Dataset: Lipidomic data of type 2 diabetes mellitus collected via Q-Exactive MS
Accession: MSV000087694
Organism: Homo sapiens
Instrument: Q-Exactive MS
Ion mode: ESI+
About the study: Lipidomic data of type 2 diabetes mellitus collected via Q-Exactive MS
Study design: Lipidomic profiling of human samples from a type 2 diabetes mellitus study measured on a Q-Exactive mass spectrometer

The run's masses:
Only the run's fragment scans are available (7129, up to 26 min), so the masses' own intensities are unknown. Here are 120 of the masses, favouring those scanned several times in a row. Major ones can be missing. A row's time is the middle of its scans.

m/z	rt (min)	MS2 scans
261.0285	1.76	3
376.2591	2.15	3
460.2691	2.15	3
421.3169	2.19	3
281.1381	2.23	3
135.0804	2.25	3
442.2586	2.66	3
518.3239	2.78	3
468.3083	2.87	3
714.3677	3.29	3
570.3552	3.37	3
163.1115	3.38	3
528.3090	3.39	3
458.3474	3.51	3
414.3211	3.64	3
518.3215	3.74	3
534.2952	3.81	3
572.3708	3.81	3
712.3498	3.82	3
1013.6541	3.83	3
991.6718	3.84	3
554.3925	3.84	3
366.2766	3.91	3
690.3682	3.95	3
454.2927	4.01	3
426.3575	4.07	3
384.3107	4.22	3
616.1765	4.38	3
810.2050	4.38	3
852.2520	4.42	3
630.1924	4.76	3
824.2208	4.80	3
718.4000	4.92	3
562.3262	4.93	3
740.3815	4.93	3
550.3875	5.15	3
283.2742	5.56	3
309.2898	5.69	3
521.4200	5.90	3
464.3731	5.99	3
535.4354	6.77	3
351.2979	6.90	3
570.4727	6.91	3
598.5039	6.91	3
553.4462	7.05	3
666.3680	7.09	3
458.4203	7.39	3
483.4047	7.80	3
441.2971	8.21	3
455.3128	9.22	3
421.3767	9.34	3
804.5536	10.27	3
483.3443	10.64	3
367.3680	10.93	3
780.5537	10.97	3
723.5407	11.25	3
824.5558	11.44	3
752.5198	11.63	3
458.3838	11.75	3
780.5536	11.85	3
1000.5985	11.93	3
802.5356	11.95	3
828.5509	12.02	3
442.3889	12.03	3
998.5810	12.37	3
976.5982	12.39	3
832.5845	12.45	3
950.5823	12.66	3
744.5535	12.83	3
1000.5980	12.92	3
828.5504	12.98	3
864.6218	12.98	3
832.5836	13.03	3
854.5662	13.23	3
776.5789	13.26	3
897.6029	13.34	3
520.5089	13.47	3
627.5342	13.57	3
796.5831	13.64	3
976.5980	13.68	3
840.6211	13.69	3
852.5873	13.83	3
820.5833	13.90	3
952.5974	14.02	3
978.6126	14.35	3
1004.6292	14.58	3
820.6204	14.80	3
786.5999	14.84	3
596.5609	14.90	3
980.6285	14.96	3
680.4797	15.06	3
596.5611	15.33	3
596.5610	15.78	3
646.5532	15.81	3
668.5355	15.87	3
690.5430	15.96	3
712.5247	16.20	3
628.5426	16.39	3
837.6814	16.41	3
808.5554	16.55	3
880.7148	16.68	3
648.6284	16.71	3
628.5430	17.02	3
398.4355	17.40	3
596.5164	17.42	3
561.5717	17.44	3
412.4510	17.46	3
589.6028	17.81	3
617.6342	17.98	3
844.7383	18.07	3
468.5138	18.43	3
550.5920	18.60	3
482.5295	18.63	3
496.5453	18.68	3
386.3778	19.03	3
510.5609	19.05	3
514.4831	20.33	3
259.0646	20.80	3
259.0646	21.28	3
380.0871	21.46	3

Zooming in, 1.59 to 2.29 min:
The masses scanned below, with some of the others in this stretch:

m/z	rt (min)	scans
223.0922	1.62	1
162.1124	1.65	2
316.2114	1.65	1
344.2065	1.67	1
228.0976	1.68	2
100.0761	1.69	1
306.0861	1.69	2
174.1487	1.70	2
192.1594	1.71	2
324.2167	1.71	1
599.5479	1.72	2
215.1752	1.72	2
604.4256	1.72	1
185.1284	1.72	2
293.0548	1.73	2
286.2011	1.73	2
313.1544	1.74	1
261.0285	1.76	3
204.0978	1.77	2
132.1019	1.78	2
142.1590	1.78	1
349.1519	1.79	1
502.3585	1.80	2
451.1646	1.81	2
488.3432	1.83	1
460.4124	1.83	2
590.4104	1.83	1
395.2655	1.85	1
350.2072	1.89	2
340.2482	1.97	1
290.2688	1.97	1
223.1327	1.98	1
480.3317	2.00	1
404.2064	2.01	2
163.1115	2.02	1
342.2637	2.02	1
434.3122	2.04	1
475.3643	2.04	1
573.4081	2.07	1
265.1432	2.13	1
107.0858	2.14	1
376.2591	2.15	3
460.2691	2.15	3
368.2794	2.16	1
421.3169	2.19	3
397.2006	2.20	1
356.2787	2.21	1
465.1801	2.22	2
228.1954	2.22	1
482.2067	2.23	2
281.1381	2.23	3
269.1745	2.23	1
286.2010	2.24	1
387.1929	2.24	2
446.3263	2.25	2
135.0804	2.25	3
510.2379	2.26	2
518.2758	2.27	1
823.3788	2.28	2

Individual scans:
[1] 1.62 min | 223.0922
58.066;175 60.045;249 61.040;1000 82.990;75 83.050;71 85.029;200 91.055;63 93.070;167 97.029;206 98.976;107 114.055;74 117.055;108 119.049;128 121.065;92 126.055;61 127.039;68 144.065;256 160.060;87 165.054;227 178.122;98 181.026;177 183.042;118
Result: Ion C7H15N2O6+, likely [M+H]+ of C7H14N2O6; structure open. (p = 0.99).
Chance of each structure for C7H14N2O6 [M+H]+:
  NC(=O)NC1OC(CO)C(O)C(O)C1O, p=0.44
  not listed, p=0.56
Assigned peaks:
  58.066: C3H8N+
  60.045: C2H6NO+
  83.050: C5H7O+
  85.029: C4H5O2+
  97.029: C5H5O2+
  114.055: C5H8NO2+
  117.055: C5H9O3+
  126.055: C6H8NO2+
  127.039: C6H7O3+
  144.065: C6H10NO3+
  160.060: C6H10NO4+

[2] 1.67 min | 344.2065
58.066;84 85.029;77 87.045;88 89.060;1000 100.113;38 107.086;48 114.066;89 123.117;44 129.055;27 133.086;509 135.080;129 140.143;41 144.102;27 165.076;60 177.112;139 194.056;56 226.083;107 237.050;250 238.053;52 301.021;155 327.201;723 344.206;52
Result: Tentative composition C17H30NO6+. (p = 0.87).
Assigned peaks:
  58.066: C3H8N+
  85.029: C4H5O2+
  87.045: C4H7O2+
  89.060: C4H9O2+
  107.086: C8H11+
  123.117: C9H15+
  133.086: C6H13O3+
  135.080: C9H11O+
  140.143: C9H18N+
  165.076: C6H13O5+
  177.112: C8H17O4+
  344.206: C17H30NO6+ precursor

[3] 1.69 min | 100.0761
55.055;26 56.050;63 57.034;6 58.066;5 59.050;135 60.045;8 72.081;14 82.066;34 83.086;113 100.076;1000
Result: Ion formula C5H10NO+; adduct and structure open. (p = 1.00).
Assigned peaks:
  55.055: C4H7+
  56.050: C3H6N+
  57.034: C3H5O+
  59.050: C3H7O+
  60.045: C2H6NO+
  72.081: C4H10N+
  82.066: C5H8N+
  100.076: C5H10NO+ precursor

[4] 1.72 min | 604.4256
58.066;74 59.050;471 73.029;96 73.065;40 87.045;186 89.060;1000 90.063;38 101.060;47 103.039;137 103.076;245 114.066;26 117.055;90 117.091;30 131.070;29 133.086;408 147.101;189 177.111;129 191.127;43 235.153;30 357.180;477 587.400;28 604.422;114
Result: Ion C28H62NO12+, likely [M+NH4]+ of C28H58O12; structure open. (p = 0.98). Likely class: Organooxygen compounds.
Assigned peaks:
  59.050: C3H7O+
  73.029: C3H5O2+
  87.045: C4H7O2+
  89.060: C4H9O2+
  101.060: C5H9O2+
  103.039: C4H7O3+
  103.076: C5H11O2+
  117.055: C5H9O3+
  133.086: C6H13O3+
  147.101: C7H15O3+
  191.127: C9H19O4+
  604.422: C28H62NO12+ precursor

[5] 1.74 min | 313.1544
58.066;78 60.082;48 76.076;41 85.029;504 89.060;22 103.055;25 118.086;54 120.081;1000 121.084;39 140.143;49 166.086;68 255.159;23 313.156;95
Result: Likely Phe-Phe, NC(Cc1ccccc1)C(=O)NC(Cc1ccccc1)C(=O)O or a close isomer (C18H20N2O3, [M+H]+). (p = 0.85). Likely class: Carboxylic acids and derivatives.
Assigned peaks:
  58.066: C3H8N+
  60.082: C3H10N+
  76.076: C3H10NO+
  85.029: C4H5O2+
  118.086: C5H12NO2+
  120.081: C8H10N+
  166.086: C9H12NO2+
  313.156: C18H21N2O3+ precursor

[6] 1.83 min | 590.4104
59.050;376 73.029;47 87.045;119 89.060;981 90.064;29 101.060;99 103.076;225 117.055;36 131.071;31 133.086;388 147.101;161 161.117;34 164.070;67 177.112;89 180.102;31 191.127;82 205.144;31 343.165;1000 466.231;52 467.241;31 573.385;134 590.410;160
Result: Ion C27H60NO12+, likely [M+NH4]+ of C27H56O12; structure open. (p = 0.92).
Assigned peaks:
  59.050: C3H7O+
  73.029: C3H5O2+
  87.045: C4H7O2+
  89.060: C4H9O2+
  101.060: C5H9O2+
  103.076: C5H11O2+
  133.086: C6H13O3+
  147.101: C7H15O3+
  164.070: C9H10NO2+
  177.112: C8H17O4+
  573.385: C27H57O12+
  590.410: C27H60NO12+ precursor

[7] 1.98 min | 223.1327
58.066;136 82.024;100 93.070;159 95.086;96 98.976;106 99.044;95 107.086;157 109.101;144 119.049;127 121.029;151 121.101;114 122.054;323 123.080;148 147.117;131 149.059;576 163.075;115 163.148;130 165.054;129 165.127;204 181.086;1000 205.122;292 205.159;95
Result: Ion C13H19O3+, likely [M+H]+ of C13H18O3; structure open. (p = 0.93).
Assigned peaks:
  93.070: C7H9+
  95.086: C7H11+
  99.044: C5H7O2+
  107.086: C8H11+
  109.101: C8H13+
  119.049: C8H7O+
  121.029: C7H5O2+
  121.101: C9H13+
  123.080: C8H11O+
  147.117: C11H15+
  149.059: C9H9O2+
  163.075: C10H11O2+
  165.054: C9H9O3+
  165.127: C11H17O+
  181.086: C10H13O3+
  205.122: C13H17O2+

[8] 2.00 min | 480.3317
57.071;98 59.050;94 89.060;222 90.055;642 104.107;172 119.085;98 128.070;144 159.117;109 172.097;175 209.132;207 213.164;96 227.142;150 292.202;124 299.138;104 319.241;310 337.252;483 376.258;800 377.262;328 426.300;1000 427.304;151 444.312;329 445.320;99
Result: Ion C27H46NO6+, likely [M+H]+ of C27H45NO6; structure open. (p = 0.97). Likely class: Steroids and steroid derivatives.
Chance of each structure for C27H45NO6 [M+H]+:
  Cholylsarcosine, CC(CCC(=O)N(C)CC(=O)O)C1CCC2C3C(O)CC4CC(O)CCC4(C)C3CC(O)C12C, p=0.09
  Ala-CA, CC(NC(=O)CCC(C)C1CCC2C3C(O)CC4CC(O)CCC4(C)C3CC(O)C12C)C(=O)O, p=0.05
  CC(CCC(=O)NCCC(=O)O)C1CCC2C3C(O)CC4CC(O)CCC4(C)C3CC(O)C12C, p=0.05
  not listed, p=0.81
Assigned peaks:
  57.071: C4H9+
  59.050: C3H7O+
  90.055: C3H8NO2+
  104.107: C5H14NO+
  119.085: C9H11+
  128.070: C6H10NO2+
  159.117: C12H15+
  172.097: C8H14NO3+
  213.164: C16H21+
  299.138: C14H21NO6+•
  426.300: C24H42O6+•
  444.312: C27H42NO4+

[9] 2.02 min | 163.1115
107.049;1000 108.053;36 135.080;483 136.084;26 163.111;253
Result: Ion formula C11H15O+; adduct and structure open. (p = 1.00).
Chance of each structure for C11H16O2 [M+H-H2O]+:
  1-(4-ethoxyphenyl)propan-1-ol, CCOc1ccc(C(O)CC)cc1, p=0.13
  not listed, p=0.87
Assigned peaks:
  107.049: C7H7O+
  135.080: C9H11O+
  163.111: C11H15O+ precursor

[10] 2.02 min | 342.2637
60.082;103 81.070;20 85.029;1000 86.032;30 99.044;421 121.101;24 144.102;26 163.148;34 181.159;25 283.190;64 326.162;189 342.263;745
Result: acylcarnitine; CAR 12:1; C19H35NO4; [M+H]+.
Assigned peaks:
  60.082: C3H10N+
  85.029: C4H5O2+
  99.044: C5H7O2+
  283.190: C16H27O4+
  342.263: C19H36NO4+ precursor

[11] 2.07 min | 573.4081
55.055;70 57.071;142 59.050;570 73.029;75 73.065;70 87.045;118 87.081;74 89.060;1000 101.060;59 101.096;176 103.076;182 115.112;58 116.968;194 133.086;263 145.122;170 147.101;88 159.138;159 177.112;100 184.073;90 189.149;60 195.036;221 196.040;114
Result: Fragments with one fitting formula: 133.086 C6H13O3+, 115.112 C7H15O+, 103.076 C5H11O2+, 101.096 C6H13O+, 101.060 C5H9O2+, 89.060 C4H9O2+, 87.081 C5H11O+, 87.045 C4H7O2+, 73.065 C4H9O+, 73.029 C3H5O2+. Often a marker: 133.086 (polyethylene glycol unit), 89.060 (polyethylene glycol unit); isomers are possible. Formula: undetermined. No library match.

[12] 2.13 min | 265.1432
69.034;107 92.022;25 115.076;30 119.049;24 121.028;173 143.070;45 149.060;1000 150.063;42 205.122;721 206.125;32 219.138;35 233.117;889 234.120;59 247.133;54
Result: Ion C15H21O4+, likely [M+H]+ of C15H20O4; structure open. (p = 0.99). Likely class: Organooxygen compounds.
Chance of each structure for C15H20O4 [M+H]+:
  methyl 6-(4-ethoxyphenyl)-6-oxohexanoate, CCOc1ccc(C(=O)CCCCC(=O)OC)cc1, p=0.44
  not listed, p=0.56
Assigned peaks:
  69.034: C4H5O+
  121.028: C7H5O2+
  143.070: C7H11O3+
  149.060: C9H9O2+
  205.122: C13H17O2+
  233.117: C14H17O3+

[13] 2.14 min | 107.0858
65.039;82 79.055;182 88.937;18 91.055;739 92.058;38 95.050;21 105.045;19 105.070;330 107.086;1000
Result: Ion formula C8H11+; adduct and structure open. (p = 1.00).
Chance of each structure for C8H12O [M+H-H2O]+:
  2,5-dimethylcyclohexa-2,4-dien-1-ol, CC1=CC=C(C)C(O)C1, p=0.07
  1,5-dimethylcyclohexa-2,4-dien-1-ol, CC1=CC=CC(C)(O)C1, p=0.06
  1,4-dimethylcyclohexa-2,4-dien-1-ol, CC1=CCC(C)(O)C=C1, p=0.05
  not listed, p=0.82
Assigned peaks:
  65.039: C5H5+
  79.055: C6H7+
  91.055: C7H7+
  107.086: C8H11+ precursor

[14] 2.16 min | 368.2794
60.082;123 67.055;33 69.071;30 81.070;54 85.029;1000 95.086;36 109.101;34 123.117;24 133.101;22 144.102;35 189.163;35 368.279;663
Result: Lipid: CAR 14:2 (C21H37NO4, [M+H]+).
Assigned peaks:
  60.082: C3H10N+
  81.070: C6H9+
  85.029: C4H5O2+
  368.279: C21H38NO4+ precursor

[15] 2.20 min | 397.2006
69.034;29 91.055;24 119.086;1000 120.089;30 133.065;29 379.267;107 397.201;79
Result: Ion formula C24H29O5+; adduct and structure open. (p = 0.96).
Assigned peaks:
  119.086: C9H11+
  397.201: C24H29O5+ precursor

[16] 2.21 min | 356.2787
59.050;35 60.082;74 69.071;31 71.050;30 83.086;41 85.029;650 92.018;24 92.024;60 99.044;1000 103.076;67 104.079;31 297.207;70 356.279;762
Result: Lipid: CAR 13:1 (C20H37NO4, [M+H]+).
Assigned peaks:
  60.082: C3H10N+
  83.086: C6H11+
  85.029: C4H5O2+
  99.044: C5H7O2+
  103.076: C5H11O2+
  297.207: C17H29O4+
  356.279: C20H38NO4+ precursor

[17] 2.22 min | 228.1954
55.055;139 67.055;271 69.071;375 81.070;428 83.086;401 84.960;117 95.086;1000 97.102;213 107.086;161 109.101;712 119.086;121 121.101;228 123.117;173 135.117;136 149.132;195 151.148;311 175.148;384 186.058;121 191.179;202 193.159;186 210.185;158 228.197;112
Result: Ion formula C13H26NO2+; adduct and structure open. (p = 1.00).
Assigned peaks:
  55.055: C4H7+
  67.055: C5H7+
  69.071: C5H9+
  81.070: C6H9+
  83.086: C6H11+
  95.086: C7H11+
  97.102: C7H13+
  107.086: C8H11+
  109.101: C8H13+
  119.086: C9H11+
  121.101: C9H13+
  123.117: C9H15+
  135.117: C10H15+
  149.132: C11H17+
  151.148: C11H19+
  175.148: C13H19+
  193.159: C13H21O+
  228.197: C13H26NO2+ precursor

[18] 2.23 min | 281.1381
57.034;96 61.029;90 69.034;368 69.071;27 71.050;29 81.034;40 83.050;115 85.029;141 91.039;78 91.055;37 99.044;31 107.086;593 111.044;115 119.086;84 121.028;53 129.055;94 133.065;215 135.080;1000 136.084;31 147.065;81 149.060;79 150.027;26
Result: Ion formula C15H21O5+; adduct and structure open. (p = 0.99).
Assigned peaks:
  57.034: C3H5O+
  61.029: C2H5O2+
  69.034: C4H5O+
  83.050: C5H7O+
  85.029: C4H5O2+
  91.039: C3H7O3+
  107.086: C8H11+
  111.044: C6H7O2+
  119.086: C9H11+
  121.028: C7H5O2+
  129.055: C6H9O3+
  133.065: C9H9O+
  135.080: C9H11O+
  147.065: C6H11O4+
  149.060: C9H9O2+

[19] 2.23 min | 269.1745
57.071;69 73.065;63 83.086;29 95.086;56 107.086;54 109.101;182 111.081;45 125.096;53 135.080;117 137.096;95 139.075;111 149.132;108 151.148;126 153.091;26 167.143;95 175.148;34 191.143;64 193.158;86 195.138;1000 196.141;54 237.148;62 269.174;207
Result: Ion C15H25O4+, likely [M+H]+ of C15H24O4; structure open. (p = 0.91).
Assigned peaks:
  57.071: C4H9+
  73.065: C4H9O+
  95.086: C7H11+
  107.086: C8H11+
  109.101: C8H13+
  111.081: C7H11O+
  125.096: C8H13O+
  135.080: C9H11O+
  137.096: C9H13O+
  139.075: C8H11O2+
  149.132: C11H17+
  151.148: C11H19+
  167.143: C11H19O+
  191.143: C13H19O+
  193.158: C13H21O+
  195.138: C12H19O2+
  269.174: C15H25O4+ precursor

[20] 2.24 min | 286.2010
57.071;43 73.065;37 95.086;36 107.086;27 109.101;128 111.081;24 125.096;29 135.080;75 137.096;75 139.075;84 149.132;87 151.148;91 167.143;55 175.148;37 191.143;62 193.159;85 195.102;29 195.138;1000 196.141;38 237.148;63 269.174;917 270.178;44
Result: Appears at about the same time as scan 19, and the two masses fit one molecule, C15H24O4, as [M+H]+ there and [M+NH4]+ here. The ion is then C15H28NO4+.
Assigned peaks:
  57.071: C4H9+
  109.101: C8H13+
  135.080: C9H11O+
  137.096: C9H13O+
  139.075: C8H11O2+
  149.132: C11H17+
  151.148: C11H19+
  167.143: C11H19O+
  191.143: C13H19O+
  193.159: C13H21O+
  195.138: C12H19O2+

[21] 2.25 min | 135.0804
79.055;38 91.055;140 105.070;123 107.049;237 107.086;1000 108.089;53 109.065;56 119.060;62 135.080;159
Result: Ion formula C9H11O+; adduct and structure open. (p = 1.00). Likely class: Benzene and substituted derivatives.
Assigned peaks:
  91.055: C7H7+
  105.070: C8H9+
  107.049: C7H7O+
  107.086: C8H11+
  109.065: C7H9O+
  135.080: C9H11O+ precursor

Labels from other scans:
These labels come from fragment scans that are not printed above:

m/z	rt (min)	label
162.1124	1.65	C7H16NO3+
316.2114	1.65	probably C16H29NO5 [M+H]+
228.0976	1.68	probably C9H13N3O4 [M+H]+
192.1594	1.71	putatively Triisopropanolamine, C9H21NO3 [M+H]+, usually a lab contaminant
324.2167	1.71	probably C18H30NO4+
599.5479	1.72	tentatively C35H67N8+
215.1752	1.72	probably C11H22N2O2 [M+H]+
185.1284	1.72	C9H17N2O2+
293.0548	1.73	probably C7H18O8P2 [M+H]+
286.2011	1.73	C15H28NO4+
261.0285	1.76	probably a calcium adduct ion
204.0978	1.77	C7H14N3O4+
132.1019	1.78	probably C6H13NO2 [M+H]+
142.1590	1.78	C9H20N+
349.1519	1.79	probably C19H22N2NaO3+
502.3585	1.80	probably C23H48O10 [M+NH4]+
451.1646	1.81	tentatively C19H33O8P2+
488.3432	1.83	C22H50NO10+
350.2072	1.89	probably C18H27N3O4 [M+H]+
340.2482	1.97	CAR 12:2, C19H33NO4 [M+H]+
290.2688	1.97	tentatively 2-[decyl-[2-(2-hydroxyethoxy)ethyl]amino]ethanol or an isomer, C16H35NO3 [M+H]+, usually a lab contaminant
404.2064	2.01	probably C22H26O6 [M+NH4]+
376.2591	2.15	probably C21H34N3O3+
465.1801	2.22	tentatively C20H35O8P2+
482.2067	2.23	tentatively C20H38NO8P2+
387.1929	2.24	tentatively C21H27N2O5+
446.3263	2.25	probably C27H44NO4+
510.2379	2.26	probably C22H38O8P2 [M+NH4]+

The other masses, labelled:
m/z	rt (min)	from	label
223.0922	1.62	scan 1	probably C7H14N2O6 [M+H]+
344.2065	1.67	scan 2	tentatively C17H30NO6+
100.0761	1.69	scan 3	C5H10NO+
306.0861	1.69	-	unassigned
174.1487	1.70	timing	probably [M+H-H2O]+ of the molecule that gives 192.1594 (putatively Triisopropanolamine), usually a lab contaminant
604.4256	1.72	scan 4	probably C28H58O12 [M+NH4]+
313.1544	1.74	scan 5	likely Phe-Phe or an isomer, C18H20N2O3 [M+H]+
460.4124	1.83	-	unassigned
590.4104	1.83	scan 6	probably C27H56O12 [M+NH4]+
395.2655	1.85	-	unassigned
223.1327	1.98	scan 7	probably C13H18O3 [M+H]+
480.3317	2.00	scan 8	probably C27H45NO6 [M+H]+
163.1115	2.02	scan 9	C11H15O+
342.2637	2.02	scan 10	CAR 12:1, C19H35NO4 [M+H]+
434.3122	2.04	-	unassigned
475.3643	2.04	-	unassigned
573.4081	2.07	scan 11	unassigned
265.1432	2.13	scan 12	probably C15H20O4 [M+H]+
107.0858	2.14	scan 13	C8H11+
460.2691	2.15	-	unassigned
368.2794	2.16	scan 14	CAR 14:2, C21H37NO4 [M+H]+
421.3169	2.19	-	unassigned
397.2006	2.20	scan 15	C24H29O5+
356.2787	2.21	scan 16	CAR 13:1, C20H37NO4 [M+H]+
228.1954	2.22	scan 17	C13H26NO2+
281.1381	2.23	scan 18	C15H21O5+
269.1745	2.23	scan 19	probably C15H24O4 [M+H]+
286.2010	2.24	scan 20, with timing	probably [M+NH4]+ of the molecule that gives 269.1745 (C15H24O4)
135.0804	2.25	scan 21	C9H11O+
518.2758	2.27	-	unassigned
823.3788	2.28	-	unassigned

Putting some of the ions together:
- At 1.71 min, 2 masses probably come from one molecule, putatively Triisopropanolamine (C9H21NO3), usually a lab contaminant: 192.1594 [M+H]+ and 174.1487 [M+H-H2O]+.
- At 2.23 min, 2 masses probably come from one molecule, C15H24O4: 269.1745 [M+H]+ and 286.2010 [M+NH4]+.